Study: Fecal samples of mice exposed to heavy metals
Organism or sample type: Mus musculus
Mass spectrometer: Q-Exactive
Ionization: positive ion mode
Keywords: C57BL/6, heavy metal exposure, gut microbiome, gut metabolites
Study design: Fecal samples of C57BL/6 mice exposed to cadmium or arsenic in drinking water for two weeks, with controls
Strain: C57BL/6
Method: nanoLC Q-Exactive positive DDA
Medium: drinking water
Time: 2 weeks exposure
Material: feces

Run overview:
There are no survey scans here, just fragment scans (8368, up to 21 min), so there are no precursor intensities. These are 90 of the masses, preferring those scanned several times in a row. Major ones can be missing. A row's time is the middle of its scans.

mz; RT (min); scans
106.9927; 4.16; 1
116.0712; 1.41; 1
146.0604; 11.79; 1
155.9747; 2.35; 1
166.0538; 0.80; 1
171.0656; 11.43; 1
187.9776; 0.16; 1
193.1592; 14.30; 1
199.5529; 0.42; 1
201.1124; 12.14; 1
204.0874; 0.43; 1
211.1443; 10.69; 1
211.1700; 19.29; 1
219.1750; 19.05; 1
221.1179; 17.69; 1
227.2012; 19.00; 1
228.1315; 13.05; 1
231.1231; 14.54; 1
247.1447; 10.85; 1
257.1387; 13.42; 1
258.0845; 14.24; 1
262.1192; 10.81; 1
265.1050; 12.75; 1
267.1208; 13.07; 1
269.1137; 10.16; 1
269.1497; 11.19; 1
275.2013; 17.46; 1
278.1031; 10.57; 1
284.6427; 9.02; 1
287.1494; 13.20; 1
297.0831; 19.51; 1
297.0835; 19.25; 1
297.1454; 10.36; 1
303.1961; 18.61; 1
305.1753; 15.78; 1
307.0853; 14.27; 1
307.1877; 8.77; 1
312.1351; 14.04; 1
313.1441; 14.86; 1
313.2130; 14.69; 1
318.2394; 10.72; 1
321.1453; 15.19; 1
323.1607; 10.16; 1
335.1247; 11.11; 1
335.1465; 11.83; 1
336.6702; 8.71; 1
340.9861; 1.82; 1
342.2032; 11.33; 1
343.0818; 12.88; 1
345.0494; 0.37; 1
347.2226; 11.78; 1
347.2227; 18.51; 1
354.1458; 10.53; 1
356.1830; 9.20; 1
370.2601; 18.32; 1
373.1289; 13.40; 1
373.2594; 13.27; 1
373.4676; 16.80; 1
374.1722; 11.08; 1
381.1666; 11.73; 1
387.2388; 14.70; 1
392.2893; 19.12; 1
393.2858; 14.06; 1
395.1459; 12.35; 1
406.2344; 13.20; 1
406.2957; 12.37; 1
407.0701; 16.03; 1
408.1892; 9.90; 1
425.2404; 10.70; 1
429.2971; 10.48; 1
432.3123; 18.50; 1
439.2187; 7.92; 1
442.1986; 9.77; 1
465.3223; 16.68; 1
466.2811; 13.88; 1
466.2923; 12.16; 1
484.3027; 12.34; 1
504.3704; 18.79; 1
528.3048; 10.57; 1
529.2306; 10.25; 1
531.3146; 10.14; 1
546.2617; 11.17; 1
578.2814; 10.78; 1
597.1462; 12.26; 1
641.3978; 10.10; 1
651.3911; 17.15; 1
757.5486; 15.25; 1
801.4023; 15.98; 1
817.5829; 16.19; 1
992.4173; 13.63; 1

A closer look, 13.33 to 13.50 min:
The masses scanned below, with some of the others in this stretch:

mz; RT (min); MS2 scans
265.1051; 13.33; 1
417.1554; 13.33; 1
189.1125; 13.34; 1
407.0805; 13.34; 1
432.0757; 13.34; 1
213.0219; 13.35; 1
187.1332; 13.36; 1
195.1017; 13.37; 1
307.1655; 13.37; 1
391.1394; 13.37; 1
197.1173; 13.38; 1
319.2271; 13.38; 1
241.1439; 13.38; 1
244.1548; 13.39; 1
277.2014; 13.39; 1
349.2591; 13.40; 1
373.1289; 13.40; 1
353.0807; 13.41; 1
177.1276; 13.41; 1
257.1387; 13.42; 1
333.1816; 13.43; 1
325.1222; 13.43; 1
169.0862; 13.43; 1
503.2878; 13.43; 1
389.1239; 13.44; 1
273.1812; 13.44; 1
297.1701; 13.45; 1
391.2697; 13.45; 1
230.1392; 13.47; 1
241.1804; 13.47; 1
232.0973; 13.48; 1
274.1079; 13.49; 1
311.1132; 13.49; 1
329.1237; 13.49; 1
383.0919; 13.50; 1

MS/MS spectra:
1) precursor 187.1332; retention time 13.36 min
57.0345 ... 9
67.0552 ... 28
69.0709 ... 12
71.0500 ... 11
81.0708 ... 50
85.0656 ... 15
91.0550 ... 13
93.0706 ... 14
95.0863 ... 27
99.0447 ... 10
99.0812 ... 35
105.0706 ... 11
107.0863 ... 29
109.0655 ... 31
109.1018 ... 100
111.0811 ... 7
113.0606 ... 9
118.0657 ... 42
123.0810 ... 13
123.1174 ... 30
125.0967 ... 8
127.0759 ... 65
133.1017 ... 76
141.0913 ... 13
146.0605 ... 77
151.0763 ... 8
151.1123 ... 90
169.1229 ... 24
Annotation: Likely formula C10H18O3 ([M+H]+, ion C10H19O3+).
Peaks: 57.0345 = C3H5O+ | 67.0552 = C5H7+ | 69.0709 = C5H9+ | 71.0500 = C4H7O+ | 81.0708 = C6H9+ | 85.0656 = C5H9O+ | 91.0550 = C7H7+ | 93.0706 = C7H9+ | 95.0863 = C7H11+ | 99.0447 = C5H7O2+ | 99.0812 = C6H11O+ | 105.0706 = C8H9+ | 107.0863 = C8H11+ | 109.0655 = C7H9O+ | 109.1018 = C8H13+ | 111.0811 = C7H11O+ | 113.0606 = C6H9O2+ | 123.0810 = C8H11O+ | 123.1174 = C9H15+ | 125.0967 = C8H13O+ | 127.0759 = C7H11O2+ | 133.1017 = C10H13+ | 141.0913 = C8H13O2+ | 151.1123 = C10H15O+ | 169.1229 = C10H17O2+

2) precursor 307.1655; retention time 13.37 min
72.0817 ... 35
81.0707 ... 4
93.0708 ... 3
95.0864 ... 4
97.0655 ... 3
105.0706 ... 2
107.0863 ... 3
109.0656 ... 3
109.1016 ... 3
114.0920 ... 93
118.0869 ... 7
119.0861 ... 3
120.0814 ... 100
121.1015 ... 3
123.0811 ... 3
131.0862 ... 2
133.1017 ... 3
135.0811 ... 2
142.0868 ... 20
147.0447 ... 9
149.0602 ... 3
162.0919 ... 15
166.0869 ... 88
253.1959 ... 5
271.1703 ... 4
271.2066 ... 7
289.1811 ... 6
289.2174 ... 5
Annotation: Tentatively Acetyl-valyl-phenylalanine, CC(=O)NC(C(=O)NC(Cc1ccccc1)C(=O)O)C(C)C or a related isomer (C16H22N2O4, [M+H]+). Likely class: Carboxylic acids and derivatives.
Peaks: 72.0817 = C4H10N+ | 95.0864 = C7H11+ | 114.0920 = C6H12NO+ | 118.0869 = C5H12NO2+ | 120.0814 = C8H10N+ | 142.0868 = C7H12NO2+ | 147.0447 = C9H7O2+ | 162.0919 = C10H12NO+ | 166.0869 = C9H12NO2+

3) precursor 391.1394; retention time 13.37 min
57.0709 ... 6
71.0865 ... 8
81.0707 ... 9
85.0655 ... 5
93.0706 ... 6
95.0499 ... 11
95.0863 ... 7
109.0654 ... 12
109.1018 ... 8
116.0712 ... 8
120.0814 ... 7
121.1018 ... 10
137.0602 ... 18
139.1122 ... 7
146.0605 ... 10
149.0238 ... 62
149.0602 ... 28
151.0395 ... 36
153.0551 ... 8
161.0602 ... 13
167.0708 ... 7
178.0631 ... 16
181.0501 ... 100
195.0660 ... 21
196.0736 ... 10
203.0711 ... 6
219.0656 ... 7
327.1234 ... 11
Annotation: Likely formula C20H22O8 ([M+H]+, ion C20H23O8+).
Peaks: 57.0709 = C4H9+ | 71.0865 = C5H11+ | 81.0707 = C6H9+ | 85.0655 = C5H9O+ | 93.0706 = C7H9+ | 95.0499 = C6H7O+ | 95.0863 = C7H11+ | 109.0654 = C7H9O+ | 109.1018 = C8H13+ | 121.1018 = C9H13+ | 137.0602 = C8H9O2+ | 139.1122 = C9H15O+ | 149.0238 = C8H5O3+ | 149.0602 = C9H9O2+ | 151.0395 = C8H7O3+ | 153.0551 = C8H9O3+ | 161.0602 = C10H9O2+ | 167.0708 = C9H11O3+ | 178.0631 = C10H10O3+• | 181.0501 = C9H9O4+ | 195.0660 = C10H11O4+ | 196.0736 = C10H12O4+• | 203.0711 = C12H11O3+ | 219.0656 = C12H11O4+ | 327.1234 = C19H19O5+

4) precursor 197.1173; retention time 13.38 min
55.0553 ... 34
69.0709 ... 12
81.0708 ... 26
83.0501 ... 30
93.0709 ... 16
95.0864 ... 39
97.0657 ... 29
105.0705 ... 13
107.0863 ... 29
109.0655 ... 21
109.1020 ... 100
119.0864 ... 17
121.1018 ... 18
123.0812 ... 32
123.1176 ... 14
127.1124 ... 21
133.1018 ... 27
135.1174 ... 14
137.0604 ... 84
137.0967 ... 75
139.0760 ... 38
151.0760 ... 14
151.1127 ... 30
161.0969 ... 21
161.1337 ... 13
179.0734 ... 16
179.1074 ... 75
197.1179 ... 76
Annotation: Likely formula C11H16O3 ([M+H]+, ion C11H17O3+).
Peaks: 55.0553 = C4H7+ | 69.0709 = C5H9+ | 81.0708 = C6H9+ | 83.0501 = C5H7O+ | 93.0709 = C7H9+ | 95.0864 = C7H11+ | 97.0657 = C6H9O+ | 105.0705 = C8H9+ | 107.0863 = C8H11+ | 109.0655 = C7H9O+ | 109.1020 = C8H13+ | 119.0864 = C9H11+ | 121.1018 = C9H13+ | 123.0812 = C8H11O+ | 123.1176 = C9H15+ | 127.1124 = C8H15O+ | 133.1018 = C10H13+ | 135.1174 = C10H15+ | 137.0604 = C8H9O2+ | 137.0967 = C9H13O+ | 139.0760 = C8H11O2+ | 151.0760 = C9H11O2+ | 151.1127 = C10H15O+ | 161.0969 = C11H13O+ | 179.1074 = C11H15O2+ | 197.1179 = precursor
Chance of each structure for C11H16O3 [M+H]+: Loliolide, CC1(C)CC(O)CC2(C)OC(=O)C=C12 14% | not listed 86%

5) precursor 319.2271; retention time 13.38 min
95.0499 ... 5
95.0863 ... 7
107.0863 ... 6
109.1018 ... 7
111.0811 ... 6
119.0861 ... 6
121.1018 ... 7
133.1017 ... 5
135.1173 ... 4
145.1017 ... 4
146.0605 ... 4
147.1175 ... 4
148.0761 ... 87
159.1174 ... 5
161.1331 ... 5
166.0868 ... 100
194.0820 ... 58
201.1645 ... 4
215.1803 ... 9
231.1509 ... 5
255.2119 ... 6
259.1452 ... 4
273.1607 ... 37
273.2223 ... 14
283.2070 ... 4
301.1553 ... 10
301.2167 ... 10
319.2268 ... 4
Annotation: Composition C20H31O3+; not identified further. This scan alone may not settle the call. Some main peaks are unassigned, so the spectrum may be mixed.

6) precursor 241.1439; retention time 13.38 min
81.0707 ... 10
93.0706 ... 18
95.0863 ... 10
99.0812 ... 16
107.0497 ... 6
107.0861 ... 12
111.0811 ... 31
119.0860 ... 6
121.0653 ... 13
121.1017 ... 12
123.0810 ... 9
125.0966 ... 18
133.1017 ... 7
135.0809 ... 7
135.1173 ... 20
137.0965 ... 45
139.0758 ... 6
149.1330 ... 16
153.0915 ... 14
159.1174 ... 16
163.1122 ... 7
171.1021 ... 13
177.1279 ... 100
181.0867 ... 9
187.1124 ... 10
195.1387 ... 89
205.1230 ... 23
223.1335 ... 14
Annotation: Likely formula C13H20O4 ([M+H]+, ion C13H21O4+).
Peaks: 81.0707 = C6H9+ | 93.0706 = C7H9+ | 95.0863 = C7H11+ | 99.0812 = C6H11O+ | 107.0497 = C7H7O+ | 107.0861 = C8H11+ | 111.0811 = C7H11O+ | 119.0860 = C9H11+ | 121.0653 = C8H9O+ | 121.1017 = C9H13+ | 123.0810 = C8H11O+ | 125.0966 = C8H13O+ | 133.1017 = C10H13+ | 135.0809 = C9H11O+ | 135.1173 = C10H15+ | 137.0965 = C9H13O+ | 139.0758 = C8H11O2+ | 149.1330 = C11H17+ | 153.0915 = C9H13O2+ | 159.1174 = C12H15+ | 163.1122 = C11H15O+ | 171.1021 = C9H15O3+ | 177.1279 = C12H17O+ | 181.0867 = C10H13O3+ | 187.1124 = C13H15O+ | 195.1387 = C12H19O2+ | 205.1230 = C13H17O2+ | 223.1335 = C13H19O3+

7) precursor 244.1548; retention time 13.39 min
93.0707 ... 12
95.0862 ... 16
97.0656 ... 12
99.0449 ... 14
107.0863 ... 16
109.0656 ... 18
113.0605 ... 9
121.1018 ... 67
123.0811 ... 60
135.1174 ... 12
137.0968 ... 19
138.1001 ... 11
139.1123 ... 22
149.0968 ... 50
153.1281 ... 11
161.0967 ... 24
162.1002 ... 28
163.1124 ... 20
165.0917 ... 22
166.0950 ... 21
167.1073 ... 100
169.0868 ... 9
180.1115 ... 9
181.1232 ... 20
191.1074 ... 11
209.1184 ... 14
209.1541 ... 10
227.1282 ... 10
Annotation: Composition C12H22NO4+; not identified further.
Peaks: 93.0707 = C7H9+ | 95.0862 = C7H11+ | 97.0656 = C6H9O+ | 99.0449 = C5H7O2+ | 107.0863 = C8H11+ | 109.0656 = C7H9O+ | 113.0605 = C6H9O2+ | 121.1018 = C9H13+ | 123.0811 = C8H11O+ | 135.1174 = C10H15+ | 137.0968 = C9H13O+ | 139.1123 = C9H15O+ | 149.0968 = C10H13O+ | 153.1281 = C10H17O+ | 161.0967 = C11H13O+ | 163.1124 = C11H15O+ | 165.0917 = C10H13O2+ | 167.1073 = C10H15O2+ | 169.0868 = C9H13O3+ | 181.1232 = C11H17O2+ | 191.1074 = C12H15O2+ | 209.1184 = C12H17O3+ | 227.1282 = C12H19O4+

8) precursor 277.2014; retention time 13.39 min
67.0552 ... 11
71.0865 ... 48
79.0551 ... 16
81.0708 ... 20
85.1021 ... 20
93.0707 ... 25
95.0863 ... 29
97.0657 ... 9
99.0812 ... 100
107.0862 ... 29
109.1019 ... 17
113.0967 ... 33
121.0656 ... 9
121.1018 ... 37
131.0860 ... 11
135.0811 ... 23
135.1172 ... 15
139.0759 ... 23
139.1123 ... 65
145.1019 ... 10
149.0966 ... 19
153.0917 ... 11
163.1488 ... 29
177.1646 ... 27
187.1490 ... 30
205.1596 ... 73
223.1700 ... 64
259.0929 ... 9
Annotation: Likely formula C14H28O5 ([M+H]+, ion C14H29O5+).
Peaks: 67.0552 = C5H7+ | 71.0865 = C5H11+ | 79.0551 = C6H7+ | 81.0708 = C6H9+ | 85.1021 = C6H13+ | 93.0707 = C7H9+ | 95.0863 = C7H11+ | 97.0657 = C6H9O+ | 99.0812 = C6H11O+ | 107.0862 = C8H11+ | 109.1019 = C8H13+ | 113.0967 = C7H13O+ | 121.0656 = C8H9O+ | 121.1018 = C9H13+ | 131.0860 = C10H11+ | 135.0811 = C9H11O+ | 135.1172 = C10H15+ | 139.0759 = C8H11O2+ | 139.1123 = C9H15O+ | 145.1019 = C11H13+ | 149.0966 = C10H13O+ | 163.1488 = C12H19+ | 177.1646 = C13H21+ | 187.1490 = C14H19+ | 205.1596 = C14H21O+ | 223.1700 = C14H23O2+

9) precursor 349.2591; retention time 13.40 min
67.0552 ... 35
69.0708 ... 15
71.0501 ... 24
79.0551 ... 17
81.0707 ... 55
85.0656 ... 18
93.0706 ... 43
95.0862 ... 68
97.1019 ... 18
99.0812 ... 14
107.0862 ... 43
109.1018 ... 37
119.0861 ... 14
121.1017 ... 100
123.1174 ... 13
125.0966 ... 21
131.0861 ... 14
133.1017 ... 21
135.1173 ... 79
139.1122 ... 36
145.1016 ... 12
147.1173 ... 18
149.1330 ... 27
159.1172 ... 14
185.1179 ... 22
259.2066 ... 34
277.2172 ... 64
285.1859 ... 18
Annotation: Likely formula C18H36O6 ([M+H]+, ion C18H37O6+). Likely class: Fatty Acyls.
Peaks: 67.0552 = C5H7+ | 69.0708 = C5H9+ | 71.0501 = C4H7O+ | 79.0551 = C6H7+ | 81.0707 = C6H9+ | 85.0656 = C5H9O+ | 93.0706 = C7H9+ | 95.0862 = C7H11+ | 97.1019 = C7H13+ | 99.0812 = C6H11O+ | 107.0862 = C8H11+ | 109.1018 = C8H13+ | 119.0861 = C9H11+ | 121.1017 = C9H13+ | 123.1174 = C9H15+ | 125.0966 = C8H13O+ | 131.0861 = C10H11+ | 133.1017 = C10H13+ | 135.1173 = C10H15+ | 139.1122 = C9H15O+ | 145.1016 = C11H13+ | 147.1173 = C11H15+ | 149.1330 = C11H17+ | 159.1172 = C12H15+ | 185.1179 = C10H17O3+ | 259.2066 = C18H27O+ | 277.2172 = C18H29O2+
Chance of each structure for C18H36O6 [M+H]+: 9,10,12,13-Tetrahydroxyoctadecanoic acid, CCCCCC(O)C(O)CC(O)C(O)CCCCCCCC(=O)O 19% | O=C(O)CCCCCCCC(O)CCC(O)C(O)CCCCCO (in silico) 5% | not listed 76%

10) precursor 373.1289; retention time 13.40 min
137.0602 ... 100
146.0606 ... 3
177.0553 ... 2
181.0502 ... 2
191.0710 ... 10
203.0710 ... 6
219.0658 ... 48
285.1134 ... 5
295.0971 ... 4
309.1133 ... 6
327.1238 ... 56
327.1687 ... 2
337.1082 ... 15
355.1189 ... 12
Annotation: Elutes with scan 3, and together they fit one molecule, C20H22O8, as [M+H]+ there and [M+H-H2O]+ here. The ion is then C20H21O7+.
Peaks: 137.0602 = C8H9O2+ | 191.0710 = C11H11O3+ | 203.0710 = C12H11O3+ | 219.0658 = C12H11O4+ | 285.1134 = C17H17O4+ | 309.1133 = C19H17O4+ | 327.1238 = C19H19O5+ | 337.1082 = C20H17O5+ | 355.1189 = C20H19O6+

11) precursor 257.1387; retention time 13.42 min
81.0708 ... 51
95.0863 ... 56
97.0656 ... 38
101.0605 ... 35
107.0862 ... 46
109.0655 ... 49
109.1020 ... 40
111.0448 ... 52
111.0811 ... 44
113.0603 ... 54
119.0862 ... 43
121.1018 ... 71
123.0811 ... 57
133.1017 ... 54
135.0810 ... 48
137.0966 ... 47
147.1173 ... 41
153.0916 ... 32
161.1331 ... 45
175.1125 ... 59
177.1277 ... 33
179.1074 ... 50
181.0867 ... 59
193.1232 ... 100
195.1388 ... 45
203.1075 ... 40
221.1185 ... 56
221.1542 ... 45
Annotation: Likely formula C13H20O5 ([M+H]+, ion C13H21O5+).
Peaks: 81.0708 = C6H9+ | 95.0863 = C7H11+ | 97.0656 = C6H9O+ | 101.0605 = C5H9O2+ | 107.0862 = C8H11+ | 109.0655 = C7H9O+ | 109.1020 = C8H13+ | 111.0448 = C6H7O2+ | 111.0811 = C7H11O+ | 113.0603 = C6H9O2+ | 119.0862 = C9H11+ | 121.1018 = C9H13+ | 123.0811 = C8H11O+ | 133.1017 = C10H13+ | 135.0810 = C9H11O+ | 137.0966 = C9H13O+ | 147.1173 = C11H15+ | 153.0916 = C9H13O2+ | 161.1331 = C12H17+ | 175.1125 = C12H15O+ | 177.1277 = C12H17O+ | 179.1074 = C11H15O2+ | 181.0867 = C10H13O3+ | 193.1232 = C12H17O2+ | 195.1388 = C12H19O2+ | 203.1075 = C13H15O2+ | 221.1185 = C13H17O3+

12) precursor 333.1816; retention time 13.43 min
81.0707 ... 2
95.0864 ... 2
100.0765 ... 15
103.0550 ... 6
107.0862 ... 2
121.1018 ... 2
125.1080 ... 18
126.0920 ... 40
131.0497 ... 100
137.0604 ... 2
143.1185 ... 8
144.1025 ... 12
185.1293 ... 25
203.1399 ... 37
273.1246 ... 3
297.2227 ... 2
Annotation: Likely formula C18H24N2O4 ([M+H]+, ion C18H25N2O4+). Likely class: Cinnamic acids and derivatives.
Peaks: 100.0765 = C5H10NO+ | 103.0550 = C8H7+ | 125.1080 = C7H13N2+ | 126.0920 = C7H12NO+ | 131.0497 = C9H7O+ | 143.1185 = C7H15N2O+ | 144.1025 = C7H14NO2+ | 185.1293 = C9H17N2O2+ | 203.1399 = C9H19N2O3+

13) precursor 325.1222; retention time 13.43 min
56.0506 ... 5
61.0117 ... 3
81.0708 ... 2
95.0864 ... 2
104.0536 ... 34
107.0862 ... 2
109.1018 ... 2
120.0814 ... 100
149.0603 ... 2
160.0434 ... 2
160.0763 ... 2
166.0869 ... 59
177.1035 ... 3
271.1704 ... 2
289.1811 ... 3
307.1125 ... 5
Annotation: Likely formula C15H20N2O4S ([M+H]+, ion C15H21N2O4S+). Likely class: Carboxylic acids and derivatives.
Peaks: 56.0506 = C3H6N+ | 104.0536 = C4H10NS+ | 120.0814 = C8H10N+ | 166.0869 = C9H12NO2+ | 307.1125 = C15H19N2O3S+
Chance of each structure for C15H20N2O4S [M+H]+: N-formylmethionylphenylalanine, CSCCC(NC=O)C(=O)NC(Cc1ccccc1)C(=O)O 57% | not listed 43%

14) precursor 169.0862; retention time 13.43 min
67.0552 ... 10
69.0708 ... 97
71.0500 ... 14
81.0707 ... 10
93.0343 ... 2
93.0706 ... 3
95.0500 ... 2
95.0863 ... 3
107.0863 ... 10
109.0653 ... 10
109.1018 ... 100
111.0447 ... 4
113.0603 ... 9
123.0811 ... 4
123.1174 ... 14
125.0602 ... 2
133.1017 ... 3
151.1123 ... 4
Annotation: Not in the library, but it fragments like FA 9:2 offset by +13.9793 = +O -H2. (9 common, 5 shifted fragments) So [M+H]+ of C9H12O3. The link is tentative.
Peaks: 67.0552 = C5H7+ | 69.0708 = C5H9+ | 71.0500 = C4H7O+ | 81.0707 = C6H9+ | 93.0343 = C6H5O+ | 93.0706 = C7H9+ | 95.0500 = C6H7O+ | 95.0863 = C7H11+ | 107.0863 = C8H11+ | 109.0653 = C7H9O+ | 111.0447 = C6H7O2+ | 113.0603 = C6H9O2+ | 123.0811 = C8H11O+ | 125.0602 = C7H9O2+

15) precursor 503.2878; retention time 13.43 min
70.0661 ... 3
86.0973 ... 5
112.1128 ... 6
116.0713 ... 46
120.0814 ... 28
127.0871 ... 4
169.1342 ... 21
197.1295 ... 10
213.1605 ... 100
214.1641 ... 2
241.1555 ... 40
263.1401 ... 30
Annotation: Composition C26H39N4O6+; not identified further.
Peaks: 86.0973 = C5H12N+ | 112.1128 = C7H14N+ | 116.0713 = C5H10NO2+ | 120.0814 = C8H10N+ | 169.1342 = C9H17N2O+ | 197.1295 = C10H17N2O2+ | 213.1605 = C11H21N2O2+ | 241.1555 = C12H21N2O3+ | 263.1401 = C14H19N2O3+

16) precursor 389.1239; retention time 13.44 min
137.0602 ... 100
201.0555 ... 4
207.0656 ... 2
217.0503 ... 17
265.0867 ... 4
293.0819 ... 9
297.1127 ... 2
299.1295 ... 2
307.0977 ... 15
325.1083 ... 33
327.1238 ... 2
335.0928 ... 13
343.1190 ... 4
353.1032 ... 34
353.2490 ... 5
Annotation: Composition C20H21O8+; not identified further.
Peaks: 137.0602 = C8H9O2+ | 201.0555 = C12H9O3+ | 217.0503 = C12H9O4+ | 293.0819 = C18H13O4+ | 307.0977 = C19H15O4+ | 325.1083 = C19H17O5+ | 335.0928 = C20H15O5+ | 343.1190 = C19H19O6+ | 353.1032 = C20H17O6+

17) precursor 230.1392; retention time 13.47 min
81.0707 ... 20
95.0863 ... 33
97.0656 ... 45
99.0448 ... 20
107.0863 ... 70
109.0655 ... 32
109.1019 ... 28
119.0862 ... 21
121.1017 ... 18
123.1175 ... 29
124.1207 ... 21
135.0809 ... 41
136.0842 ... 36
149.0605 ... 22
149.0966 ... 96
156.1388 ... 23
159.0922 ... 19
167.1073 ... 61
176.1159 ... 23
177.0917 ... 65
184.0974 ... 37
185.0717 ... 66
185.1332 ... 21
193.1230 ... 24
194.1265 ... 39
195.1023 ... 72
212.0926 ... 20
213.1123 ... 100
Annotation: Composition C11H20NO4+; not identified further.
Peaks: 81.0707 = C6H9+ | 95.0863 = C7H11+ | 97.0656 = C6H9O+ | 99.0448 = C5H7O2+ | 107.0863 = C8H11+ | 109.0655 = C7H9O+ | 109.1019 = C8H13+ | 119.0862 = C9H11+ | 121.1017 = C9H13+ | 123.1175 = C9H15+ | 135.0809 = C9H11O+ | 149.0605 = C9H9O2+ | 149.0966 = C10H13O+ | 156.1388 = C9H18NO+ | 167.1073 = C10H15O2+ | 177.0917 = C11H13O2+ | 184.0974 = C9H14NO3+ | 195.1023 = C11H15O3+

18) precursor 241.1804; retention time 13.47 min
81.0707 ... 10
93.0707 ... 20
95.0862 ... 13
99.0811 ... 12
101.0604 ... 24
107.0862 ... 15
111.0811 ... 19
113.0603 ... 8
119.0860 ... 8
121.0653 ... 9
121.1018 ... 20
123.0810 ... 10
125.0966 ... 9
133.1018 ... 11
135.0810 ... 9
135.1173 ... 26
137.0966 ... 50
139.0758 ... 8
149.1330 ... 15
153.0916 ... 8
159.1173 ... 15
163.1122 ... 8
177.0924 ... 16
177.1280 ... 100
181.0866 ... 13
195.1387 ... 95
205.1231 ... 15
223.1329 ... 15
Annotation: Composition C14H25O3+; not identified further.
Peaks: 81.0707 = C6H9+ | 93.0707 = C7H9+ | 95.0862 = C7H11+ | 99.0811 = C6H11O+ | 101.0604 = C5H9O2+ | 107.0862 = C8H11+ | 111.0811 = C7H11O+ | 113.0603 = C6H9O2+ | 119.0860 = C9H11+ | 121.0653 = C8H9O+ | 121.1018 = C9H13+ | 123.0810 = C8H11O+ | 125.0966 = C8H13O+ | 135.1173 = C10H15+ | 137.0966 = C9H13O+ | 139.0758 = C8H11O2+ | 149.1330 = C11H17+ | 153.0916 = C9H13O2+ | 159.1173 = C12H15+ | 163.1122 = C11H15O+ | 177.1280 = C12H17O+ | 195.1387 = C12H19O2+

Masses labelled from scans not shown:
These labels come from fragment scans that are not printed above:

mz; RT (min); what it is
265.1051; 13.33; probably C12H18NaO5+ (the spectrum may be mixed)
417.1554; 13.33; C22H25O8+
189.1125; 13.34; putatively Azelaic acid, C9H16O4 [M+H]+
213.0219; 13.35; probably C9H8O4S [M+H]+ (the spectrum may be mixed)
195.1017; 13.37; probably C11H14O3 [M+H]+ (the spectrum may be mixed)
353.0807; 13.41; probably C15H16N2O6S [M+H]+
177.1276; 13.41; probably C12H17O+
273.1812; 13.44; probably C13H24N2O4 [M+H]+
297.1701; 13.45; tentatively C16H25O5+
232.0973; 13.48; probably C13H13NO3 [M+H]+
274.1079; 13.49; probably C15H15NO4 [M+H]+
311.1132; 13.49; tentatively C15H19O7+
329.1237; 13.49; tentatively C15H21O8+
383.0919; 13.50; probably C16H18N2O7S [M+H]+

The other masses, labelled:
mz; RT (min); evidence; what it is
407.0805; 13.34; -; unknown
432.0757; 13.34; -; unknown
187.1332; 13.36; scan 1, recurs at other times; probably C10H18O3 [M+H]+ (perhaps background, or a peak's tail)
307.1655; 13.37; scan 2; tentatively Acetyl-valyl-phenylalanine or an isomer, C16H22N2O4 [M+H]+
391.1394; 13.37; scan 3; probably C20H22O8 [M+H]+
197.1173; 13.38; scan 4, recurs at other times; probably C11H16O3 [M+H]+ (perhaps background, or a peak's tail)
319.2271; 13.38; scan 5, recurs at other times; probably C20H31O3+ (the spectrum may be mixed) (perhaps background, or a peak's tail)
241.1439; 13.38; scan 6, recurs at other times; probably C13H20O4 [M+H]+ (perhaps background, or a peak's tail)
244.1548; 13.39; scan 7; C12H22NO4+
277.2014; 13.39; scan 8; probably C14H28O5 [M+H]+
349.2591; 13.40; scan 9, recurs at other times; probably C18H36O6 [M+H]+ (perhaps background, or a peak's tail)
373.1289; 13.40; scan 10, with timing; probably [M+H-H2O]+ of the molecule that gives 391.1394 (C20H22O8)
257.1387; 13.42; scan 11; probably C13H20O5 [M+H]+
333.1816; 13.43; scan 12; probably C18H24N2O4 [M+H]+
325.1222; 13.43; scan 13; probably C15H20N2O4S [M+H]+
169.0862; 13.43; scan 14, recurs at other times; probably C9H12O3 [M+H]+ (perhaps background, or a peak's tail)
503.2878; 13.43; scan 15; C26H39N4O6+
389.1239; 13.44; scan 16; C20H21O8+
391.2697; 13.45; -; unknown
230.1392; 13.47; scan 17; C11H20NO4+
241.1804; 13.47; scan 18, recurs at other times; C14H25O3+ (perhaps background, or a peak's tail)

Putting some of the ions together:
- At 13.37 min, 2 masses probably come from one molecule, C20H22O8: 391.1394 [M+H]+ and 373.1289 [M+H-H2O]+.